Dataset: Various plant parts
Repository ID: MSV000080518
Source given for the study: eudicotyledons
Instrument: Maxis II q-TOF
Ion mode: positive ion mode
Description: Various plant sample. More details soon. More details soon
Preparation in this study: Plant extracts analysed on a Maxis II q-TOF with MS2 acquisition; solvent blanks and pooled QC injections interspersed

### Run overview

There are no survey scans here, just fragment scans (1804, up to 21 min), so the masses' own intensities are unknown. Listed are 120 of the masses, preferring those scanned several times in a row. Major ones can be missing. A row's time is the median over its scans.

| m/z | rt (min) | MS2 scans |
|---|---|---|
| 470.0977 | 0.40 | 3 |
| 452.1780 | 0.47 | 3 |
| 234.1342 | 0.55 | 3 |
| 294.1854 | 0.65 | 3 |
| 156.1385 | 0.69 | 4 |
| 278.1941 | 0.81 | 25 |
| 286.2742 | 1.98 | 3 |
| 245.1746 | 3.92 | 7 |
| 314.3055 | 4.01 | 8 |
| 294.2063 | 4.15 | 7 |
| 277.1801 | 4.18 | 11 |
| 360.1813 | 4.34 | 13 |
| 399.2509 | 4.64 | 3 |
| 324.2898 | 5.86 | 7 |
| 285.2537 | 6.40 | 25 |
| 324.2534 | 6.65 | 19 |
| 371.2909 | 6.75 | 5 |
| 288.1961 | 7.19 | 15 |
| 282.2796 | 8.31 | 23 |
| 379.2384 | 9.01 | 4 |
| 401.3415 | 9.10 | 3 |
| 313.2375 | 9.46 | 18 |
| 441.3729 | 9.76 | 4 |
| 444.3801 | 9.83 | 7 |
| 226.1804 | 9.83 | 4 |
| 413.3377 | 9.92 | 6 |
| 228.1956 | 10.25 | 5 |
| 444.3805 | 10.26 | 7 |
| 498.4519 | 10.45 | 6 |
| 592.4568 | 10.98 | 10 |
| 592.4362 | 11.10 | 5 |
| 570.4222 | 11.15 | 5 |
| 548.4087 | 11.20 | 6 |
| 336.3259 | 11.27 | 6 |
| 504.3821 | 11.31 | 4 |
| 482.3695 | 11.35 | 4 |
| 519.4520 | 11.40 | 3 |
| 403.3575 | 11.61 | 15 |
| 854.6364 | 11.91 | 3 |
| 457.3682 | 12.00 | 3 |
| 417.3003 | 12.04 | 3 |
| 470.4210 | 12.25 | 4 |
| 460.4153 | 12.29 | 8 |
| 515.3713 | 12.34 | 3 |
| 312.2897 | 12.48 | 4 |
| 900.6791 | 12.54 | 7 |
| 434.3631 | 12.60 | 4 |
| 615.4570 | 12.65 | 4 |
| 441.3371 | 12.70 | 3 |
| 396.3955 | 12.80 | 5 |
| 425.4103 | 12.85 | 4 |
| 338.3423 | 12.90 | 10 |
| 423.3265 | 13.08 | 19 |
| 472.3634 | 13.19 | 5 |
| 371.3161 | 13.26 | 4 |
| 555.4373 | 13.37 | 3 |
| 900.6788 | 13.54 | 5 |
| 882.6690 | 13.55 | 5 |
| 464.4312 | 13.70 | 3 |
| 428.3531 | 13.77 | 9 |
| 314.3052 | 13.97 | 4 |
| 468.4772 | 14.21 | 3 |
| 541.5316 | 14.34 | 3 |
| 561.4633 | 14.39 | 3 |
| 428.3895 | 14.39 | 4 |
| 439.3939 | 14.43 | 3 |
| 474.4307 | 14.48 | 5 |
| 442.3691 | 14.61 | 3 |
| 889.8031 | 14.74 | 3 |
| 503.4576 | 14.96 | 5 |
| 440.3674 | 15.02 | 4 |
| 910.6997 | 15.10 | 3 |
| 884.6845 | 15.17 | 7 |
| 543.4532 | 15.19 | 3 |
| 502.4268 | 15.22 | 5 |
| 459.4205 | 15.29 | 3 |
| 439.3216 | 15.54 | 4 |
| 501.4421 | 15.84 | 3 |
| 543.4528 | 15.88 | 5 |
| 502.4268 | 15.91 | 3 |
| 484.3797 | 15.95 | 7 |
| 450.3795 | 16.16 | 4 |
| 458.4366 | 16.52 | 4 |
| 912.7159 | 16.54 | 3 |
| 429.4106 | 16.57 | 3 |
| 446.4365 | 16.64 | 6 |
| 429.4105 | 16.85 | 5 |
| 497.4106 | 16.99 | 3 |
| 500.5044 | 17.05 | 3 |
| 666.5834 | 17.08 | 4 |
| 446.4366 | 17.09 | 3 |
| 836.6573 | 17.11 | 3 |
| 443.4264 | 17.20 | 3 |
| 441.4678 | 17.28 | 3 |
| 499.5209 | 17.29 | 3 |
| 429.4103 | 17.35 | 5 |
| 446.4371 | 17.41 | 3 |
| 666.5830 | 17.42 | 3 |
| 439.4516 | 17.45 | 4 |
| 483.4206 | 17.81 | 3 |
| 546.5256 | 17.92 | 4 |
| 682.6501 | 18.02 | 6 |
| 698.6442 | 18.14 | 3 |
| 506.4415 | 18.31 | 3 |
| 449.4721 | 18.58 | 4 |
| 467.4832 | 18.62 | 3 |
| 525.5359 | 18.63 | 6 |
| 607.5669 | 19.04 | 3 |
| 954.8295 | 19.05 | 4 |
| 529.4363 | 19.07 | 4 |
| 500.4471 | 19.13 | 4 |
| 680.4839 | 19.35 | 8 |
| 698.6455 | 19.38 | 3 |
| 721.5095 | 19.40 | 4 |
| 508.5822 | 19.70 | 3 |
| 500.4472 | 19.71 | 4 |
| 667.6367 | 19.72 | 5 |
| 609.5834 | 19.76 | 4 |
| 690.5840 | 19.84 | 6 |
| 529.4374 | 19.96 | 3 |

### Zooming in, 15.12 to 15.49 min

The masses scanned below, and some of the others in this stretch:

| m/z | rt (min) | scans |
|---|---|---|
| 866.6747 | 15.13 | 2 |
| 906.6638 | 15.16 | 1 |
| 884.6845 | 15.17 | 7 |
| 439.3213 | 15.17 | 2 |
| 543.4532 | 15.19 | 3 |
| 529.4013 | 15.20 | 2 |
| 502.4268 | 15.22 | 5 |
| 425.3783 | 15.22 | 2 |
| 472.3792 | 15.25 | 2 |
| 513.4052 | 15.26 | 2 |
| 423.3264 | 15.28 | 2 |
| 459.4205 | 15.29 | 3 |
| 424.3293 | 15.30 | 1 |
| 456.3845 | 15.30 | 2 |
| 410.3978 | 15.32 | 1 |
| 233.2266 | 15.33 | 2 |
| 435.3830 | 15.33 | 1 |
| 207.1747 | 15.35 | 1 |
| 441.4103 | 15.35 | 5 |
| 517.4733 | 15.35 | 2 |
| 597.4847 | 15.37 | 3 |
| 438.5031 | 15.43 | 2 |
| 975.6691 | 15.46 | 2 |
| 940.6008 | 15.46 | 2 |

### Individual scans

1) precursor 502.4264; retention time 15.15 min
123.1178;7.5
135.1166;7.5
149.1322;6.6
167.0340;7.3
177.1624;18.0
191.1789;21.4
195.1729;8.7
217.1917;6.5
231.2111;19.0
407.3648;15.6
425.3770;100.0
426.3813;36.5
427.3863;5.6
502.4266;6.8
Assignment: C32H56NO3+; most likely C32H52O3 as [M+NH4]+. No structure assigned.

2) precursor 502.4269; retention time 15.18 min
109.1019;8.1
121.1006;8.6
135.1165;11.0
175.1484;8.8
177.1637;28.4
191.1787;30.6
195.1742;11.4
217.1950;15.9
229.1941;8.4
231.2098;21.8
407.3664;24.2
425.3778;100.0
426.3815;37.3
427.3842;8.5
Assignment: Assigned ions: 425.3778 C30H49O+, 177.1637 C13H21+. C32H56NO3+; most likely C32H52O3 as [M+NH4]+. No structure assigned.

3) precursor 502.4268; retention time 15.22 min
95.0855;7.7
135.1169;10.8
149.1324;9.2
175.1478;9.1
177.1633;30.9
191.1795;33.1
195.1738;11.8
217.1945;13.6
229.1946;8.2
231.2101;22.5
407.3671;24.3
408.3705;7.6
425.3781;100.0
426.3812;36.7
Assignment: Assigned ions: 425.3781 C30H49O+, 177.1633 C13H21+. C32H56NO3+; most likely C32H52O3 as [M+NH4]+. No structure assigned.

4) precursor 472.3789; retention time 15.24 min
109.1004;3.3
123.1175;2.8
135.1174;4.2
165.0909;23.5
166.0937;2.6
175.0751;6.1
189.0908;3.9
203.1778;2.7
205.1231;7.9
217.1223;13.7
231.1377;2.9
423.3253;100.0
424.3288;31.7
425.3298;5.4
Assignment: Assigned ions: 423.3253 C29H43O2+, 165.0909 C10H13O2+. [M+NH4]+ of C30H46O3; a weak lead is COCc1c(O)c(C)c(C)c2c1CCC(C)(CCC=C(C)CCC=C(C)CCC=C(C)C)O2 or something close to it.
Candidates for C30H46O3 [M+NH4]+, with the chance of each:
0.15 COCc1c(O)c(C)c(C)c2c1CCC(C)(CCC=C(C)CCC=C(C)CCC=C(C)C)O2
0.85 none of these

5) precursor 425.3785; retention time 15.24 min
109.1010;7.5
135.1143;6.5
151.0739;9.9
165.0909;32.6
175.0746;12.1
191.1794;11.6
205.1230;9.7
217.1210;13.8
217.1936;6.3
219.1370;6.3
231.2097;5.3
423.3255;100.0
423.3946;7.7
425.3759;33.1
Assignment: The ion is C30H49O+. Possibly formed in the source. Some main peaks are unassigned, so the spectrum may be mixed.

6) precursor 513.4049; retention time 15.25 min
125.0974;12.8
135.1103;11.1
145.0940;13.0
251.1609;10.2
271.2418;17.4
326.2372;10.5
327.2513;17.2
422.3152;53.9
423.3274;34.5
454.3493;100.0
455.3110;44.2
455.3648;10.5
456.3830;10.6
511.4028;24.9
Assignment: Tentative composition C32H53N2O3+. This ion alone may not settle the call. Some main peaks are unassigned, so the spectrum may be mixed.

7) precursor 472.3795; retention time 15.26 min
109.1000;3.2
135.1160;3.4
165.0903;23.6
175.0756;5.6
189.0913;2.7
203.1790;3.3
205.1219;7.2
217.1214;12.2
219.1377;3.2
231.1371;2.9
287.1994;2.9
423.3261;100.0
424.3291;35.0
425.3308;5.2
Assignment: Peaks explained: 423.3261 C29H43O2+, 217.1214 C14H17O2+, 205.1219 C13H17O2+, 175.0756 C11H11O2+, 165.0903 C10H13O2+. [M+NH4]+ of C30H46O3; a weak lead is COCc1c(O)c(C)c(C)c2c1CCC(C)(CCC=C(C)CCC=C(C)CCC=C(C)C)O2 or something close to it.
Candidates for C30H46O3 [M+NH4]+, with the chance of each:
0.15 COCc1c(O)c(C)c(C)c2c1CCC(C)(CCC=C(C)CCC=C(C)CCC=C(C)C)O2
0.85 none of these

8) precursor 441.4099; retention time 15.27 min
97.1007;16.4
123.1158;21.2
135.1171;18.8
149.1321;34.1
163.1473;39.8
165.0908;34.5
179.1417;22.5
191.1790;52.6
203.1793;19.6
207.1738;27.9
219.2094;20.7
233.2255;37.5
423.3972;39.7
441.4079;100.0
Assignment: Assigned product ions: 423.3972 C31H51+, 233.2255 C17H29+, 219.2094 C16H27+, 207.1738 C14H23O+. The ion is C31H53O+.

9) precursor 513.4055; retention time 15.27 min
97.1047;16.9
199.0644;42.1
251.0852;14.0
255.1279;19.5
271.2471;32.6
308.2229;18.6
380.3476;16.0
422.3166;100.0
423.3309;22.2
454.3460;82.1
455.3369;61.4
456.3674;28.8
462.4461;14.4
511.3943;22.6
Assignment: Tentative composition C32H53N2O3+. This ion alone may not settle the call.

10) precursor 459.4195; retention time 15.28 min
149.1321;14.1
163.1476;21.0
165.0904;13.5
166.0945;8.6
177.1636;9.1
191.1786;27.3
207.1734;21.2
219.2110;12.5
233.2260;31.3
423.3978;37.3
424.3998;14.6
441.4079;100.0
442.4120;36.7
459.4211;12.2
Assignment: C31H55O2+; most likely C31H54O2 as [M+H]+. No structure assigned.

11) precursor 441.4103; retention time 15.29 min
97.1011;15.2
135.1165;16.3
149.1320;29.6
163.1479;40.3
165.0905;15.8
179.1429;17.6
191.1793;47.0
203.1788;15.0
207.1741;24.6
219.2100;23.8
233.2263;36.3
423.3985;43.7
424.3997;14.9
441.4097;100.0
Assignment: The ion is C31H53O+.

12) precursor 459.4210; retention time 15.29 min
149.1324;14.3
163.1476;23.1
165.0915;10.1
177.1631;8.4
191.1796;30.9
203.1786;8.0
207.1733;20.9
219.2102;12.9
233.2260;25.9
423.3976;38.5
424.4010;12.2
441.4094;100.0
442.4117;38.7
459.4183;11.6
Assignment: C31H55O2+; most likely C31H54O2 as [M+H]+. No structure assigned.

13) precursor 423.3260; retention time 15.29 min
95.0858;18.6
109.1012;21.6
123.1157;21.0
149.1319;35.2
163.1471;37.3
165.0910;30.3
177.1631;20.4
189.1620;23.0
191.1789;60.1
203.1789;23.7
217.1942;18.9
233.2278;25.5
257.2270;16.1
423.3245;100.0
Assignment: The ion is C29H43O2+.

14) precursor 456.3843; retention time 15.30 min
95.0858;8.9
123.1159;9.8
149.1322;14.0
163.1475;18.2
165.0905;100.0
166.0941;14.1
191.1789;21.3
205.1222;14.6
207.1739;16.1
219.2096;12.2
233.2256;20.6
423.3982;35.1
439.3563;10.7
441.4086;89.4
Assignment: Assigned product ions: 233.2256 C17H29+, 207.1739 C14H23O+, 165.0905 C10H13O2+. C30H50NO2+; most likely C30H46O2 as [M+NH4]+. No structure assigned.

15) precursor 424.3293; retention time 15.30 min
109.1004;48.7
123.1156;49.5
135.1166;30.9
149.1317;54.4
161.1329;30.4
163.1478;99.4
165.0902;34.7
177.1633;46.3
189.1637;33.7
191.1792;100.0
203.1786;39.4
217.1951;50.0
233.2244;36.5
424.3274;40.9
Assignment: Tentative composition C29H43O2+. What was isolated is the M+1 isotope of that ion.

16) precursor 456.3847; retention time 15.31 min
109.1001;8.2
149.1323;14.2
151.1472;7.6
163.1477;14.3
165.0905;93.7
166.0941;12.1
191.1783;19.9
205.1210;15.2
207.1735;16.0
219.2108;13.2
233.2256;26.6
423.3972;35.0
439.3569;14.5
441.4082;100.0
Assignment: Assigned ions: 233.2256 C17H29+, 207.1735 C14H23O+, 205.1210 C13H17O2+, 165.0905 C10H13O2+. C30H50NO2+; most likely C30H46O2 as [M+NH4]+. No structure assigned.

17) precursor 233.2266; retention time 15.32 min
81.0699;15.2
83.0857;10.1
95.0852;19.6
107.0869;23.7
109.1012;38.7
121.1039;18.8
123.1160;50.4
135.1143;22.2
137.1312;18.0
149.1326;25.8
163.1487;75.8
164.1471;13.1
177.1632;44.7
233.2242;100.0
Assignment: Candidate ion formulas, none certain: C17H29+, score 0.87. Assuming C17H29+: fragments: 177.1632 C13H21+, 109.1012 C8H13+, 95.0852 C7H11+, 81.0699 C6H9+. Mass differences fit C4H8 to 177.1632.

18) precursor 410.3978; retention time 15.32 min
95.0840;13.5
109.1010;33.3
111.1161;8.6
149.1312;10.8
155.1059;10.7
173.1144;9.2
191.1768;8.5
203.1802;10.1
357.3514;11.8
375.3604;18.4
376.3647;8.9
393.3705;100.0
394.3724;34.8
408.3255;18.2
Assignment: Mass differences fit NH3 to 393.3705, H2O + NH3 to 375.3604. By mass alone: 111.1161 C8H15+, 109.1010 C8H13+.

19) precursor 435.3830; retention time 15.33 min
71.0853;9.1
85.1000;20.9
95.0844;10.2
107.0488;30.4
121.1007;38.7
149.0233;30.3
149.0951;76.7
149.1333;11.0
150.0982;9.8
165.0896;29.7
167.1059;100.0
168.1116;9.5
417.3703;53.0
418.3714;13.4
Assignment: Fragment formulas: 417.3703 C28H49O2+, 167.1059 C10H15O2+, 149.0951 C10H13O+, 107.0488 C7H7O+. Tentative composition C28H51O3+.

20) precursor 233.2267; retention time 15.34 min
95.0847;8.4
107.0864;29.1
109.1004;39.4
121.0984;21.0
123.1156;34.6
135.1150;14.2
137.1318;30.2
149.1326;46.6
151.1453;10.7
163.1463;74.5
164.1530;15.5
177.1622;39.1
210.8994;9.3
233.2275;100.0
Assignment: The ion is C17H29+. This scan alone may not settle the call.

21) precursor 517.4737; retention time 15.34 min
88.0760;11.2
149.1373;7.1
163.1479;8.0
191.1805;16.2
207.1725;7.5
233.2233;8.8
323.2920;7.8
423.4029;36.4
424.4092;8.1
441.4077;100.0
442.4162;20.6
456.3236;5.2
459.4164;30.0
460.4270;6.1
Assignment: By mass alone: 88.0760 C4H10NO+.

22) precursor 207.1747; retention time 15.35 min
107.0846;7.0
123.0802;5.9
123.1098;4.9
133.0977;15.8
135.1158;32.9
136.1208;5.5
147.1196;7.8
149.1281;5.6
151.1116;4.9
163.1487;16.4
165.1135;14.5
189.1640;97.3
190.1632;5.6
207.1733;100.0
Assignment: Tentative composition C14H23O+. This spectrum alone may not be enough to confirm it.

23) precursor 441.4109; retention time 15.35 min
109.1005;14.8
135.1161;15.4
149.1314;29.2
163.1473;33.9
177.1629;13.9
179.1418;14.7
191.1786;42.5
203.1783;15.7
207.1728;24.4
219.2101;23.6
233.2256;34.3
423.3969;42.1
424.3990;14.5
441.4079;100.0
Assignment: The ion is C31H53O+.

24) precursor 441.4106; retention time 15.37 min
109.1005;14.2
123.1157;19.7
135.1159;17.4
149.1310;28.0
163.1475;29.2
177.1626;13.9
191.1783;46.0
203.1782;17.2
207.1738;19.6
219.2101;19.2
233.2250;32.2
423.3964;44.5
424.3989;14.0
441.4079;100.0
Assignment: Peaks explained: 423.3964 C31H51+, 233.2250 C17H29+, 219.2101 C16H27+, 207.1738 C14H23O+, 203.1782 C15H23+, 109.1005 C8H13+. C31H53O+; most likely C31H52O as [M+H]+. No structure assigned.

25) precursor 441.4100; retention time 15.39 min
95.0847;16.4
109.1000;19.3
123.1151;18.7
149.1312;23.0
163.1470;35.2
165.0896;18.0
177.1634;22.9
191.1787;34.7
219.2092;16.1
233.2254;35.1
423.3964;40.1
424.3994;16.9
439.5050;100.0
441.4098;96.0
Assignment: Tentative composition C31H53O+. This ion alone may not settle the call.

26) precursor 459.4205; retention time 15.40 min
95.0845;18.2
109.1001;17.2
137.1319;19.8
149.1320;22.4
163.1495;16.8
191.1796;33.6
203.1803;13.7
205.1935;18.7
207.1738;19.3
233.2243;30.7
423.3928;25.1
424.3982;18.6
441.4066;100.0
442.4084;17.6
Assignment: C31H55O2+; most likely C31H54O2 as [M+H]+. No structure assigned.

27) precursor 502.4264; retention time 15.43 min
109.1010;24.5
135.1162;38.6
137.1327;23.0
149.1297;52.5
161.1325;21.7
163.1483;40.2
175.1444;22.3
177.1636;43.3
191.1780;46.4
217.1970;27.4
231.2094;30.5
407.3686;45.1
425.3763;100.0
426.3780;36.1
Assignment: C32H56NO3+; most likely C32H52O3 as [M+NH4]+. No structure assigned.

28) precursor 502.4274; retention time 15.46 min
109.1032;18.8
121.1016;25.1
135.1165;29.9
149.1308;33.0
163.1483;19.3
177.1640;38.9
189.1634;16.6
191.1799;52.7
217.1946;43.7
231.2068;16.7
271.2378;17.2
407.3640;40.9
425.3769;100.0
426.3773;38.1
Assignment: C32H56NO3+; most likely C32H52O3 as [M+NH4]+. No structure assigned.

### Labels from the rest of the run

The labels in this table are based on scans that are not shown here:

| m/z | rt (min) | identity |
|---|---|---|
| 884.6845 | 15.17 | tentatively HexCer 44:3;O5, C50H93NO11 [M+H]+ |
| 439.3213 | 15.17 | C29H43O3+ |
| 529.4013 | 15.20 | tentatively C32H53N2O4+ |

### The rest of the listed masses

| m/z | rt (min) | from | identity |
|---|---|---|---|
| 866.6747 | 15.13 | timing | probably [M+H-H2O]+ of the molecule that gives 884.6845 (tentatively HexCer 44:3;O5) |
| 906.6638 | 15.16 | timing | probably [M+Na]+ of the molecule that gives 884.6845 (tentatively HexCer 44:3;O5) |
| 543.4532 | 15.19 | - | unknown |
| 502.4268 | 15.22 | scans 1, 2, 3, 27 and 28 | probably C32H52O3 [M+NH4]+ |
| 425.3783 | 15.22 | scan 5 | probably C30H49O+ (the spectrum may be mixed) |
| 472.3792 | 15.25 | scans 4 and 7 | tentatively COCc1c(O)c(C)c(C)c2c1CCC(C)(CCC=C(C)CCC=C(C)CCC=C(C)C)O2 or an isomer, C30H46O3 [M+NH4]+ |
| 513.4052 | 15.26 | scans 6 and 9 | tentatively C32H53N2O3+ (the spectrum may be mixed) |
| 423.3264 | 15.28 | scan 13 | C29H43O2+ |
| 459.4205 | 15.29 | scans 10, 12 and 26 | probably C31H54O2 [M+H]+ |
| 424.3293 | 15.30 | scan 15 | perhaps an isotope peak of C29H43O2+ |
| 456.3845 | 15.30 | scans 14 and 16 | probably C30H46O2 [M+NH4]+ |
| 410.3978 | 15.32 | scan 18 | unknown |
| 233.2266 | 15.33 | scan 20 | probably C17H29+ |
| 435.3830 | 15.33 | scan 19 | tentatively C28H51O3+ |
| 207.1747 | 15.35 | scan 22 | tentatively C14H23O+ |
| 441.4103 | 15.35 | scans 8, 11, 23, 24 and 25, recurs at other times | probably C31H52O [M+H]+ (perhaps background, or a peak's tail) |
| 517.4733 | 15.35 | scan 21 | unknown |
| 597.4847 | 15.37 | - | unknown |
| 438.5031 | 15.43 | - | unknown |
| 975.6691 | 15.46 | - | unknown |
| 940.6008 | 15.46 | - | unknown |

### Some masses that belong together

- At 15.17 min, 3 masses probably come from one molecule, tentatively HexCer 44:3;O5 (C50H93NO11): 884.6845 [M+H]+, 906.6638 [M+Na]+ and 866.6747 [M+H-H2O]+.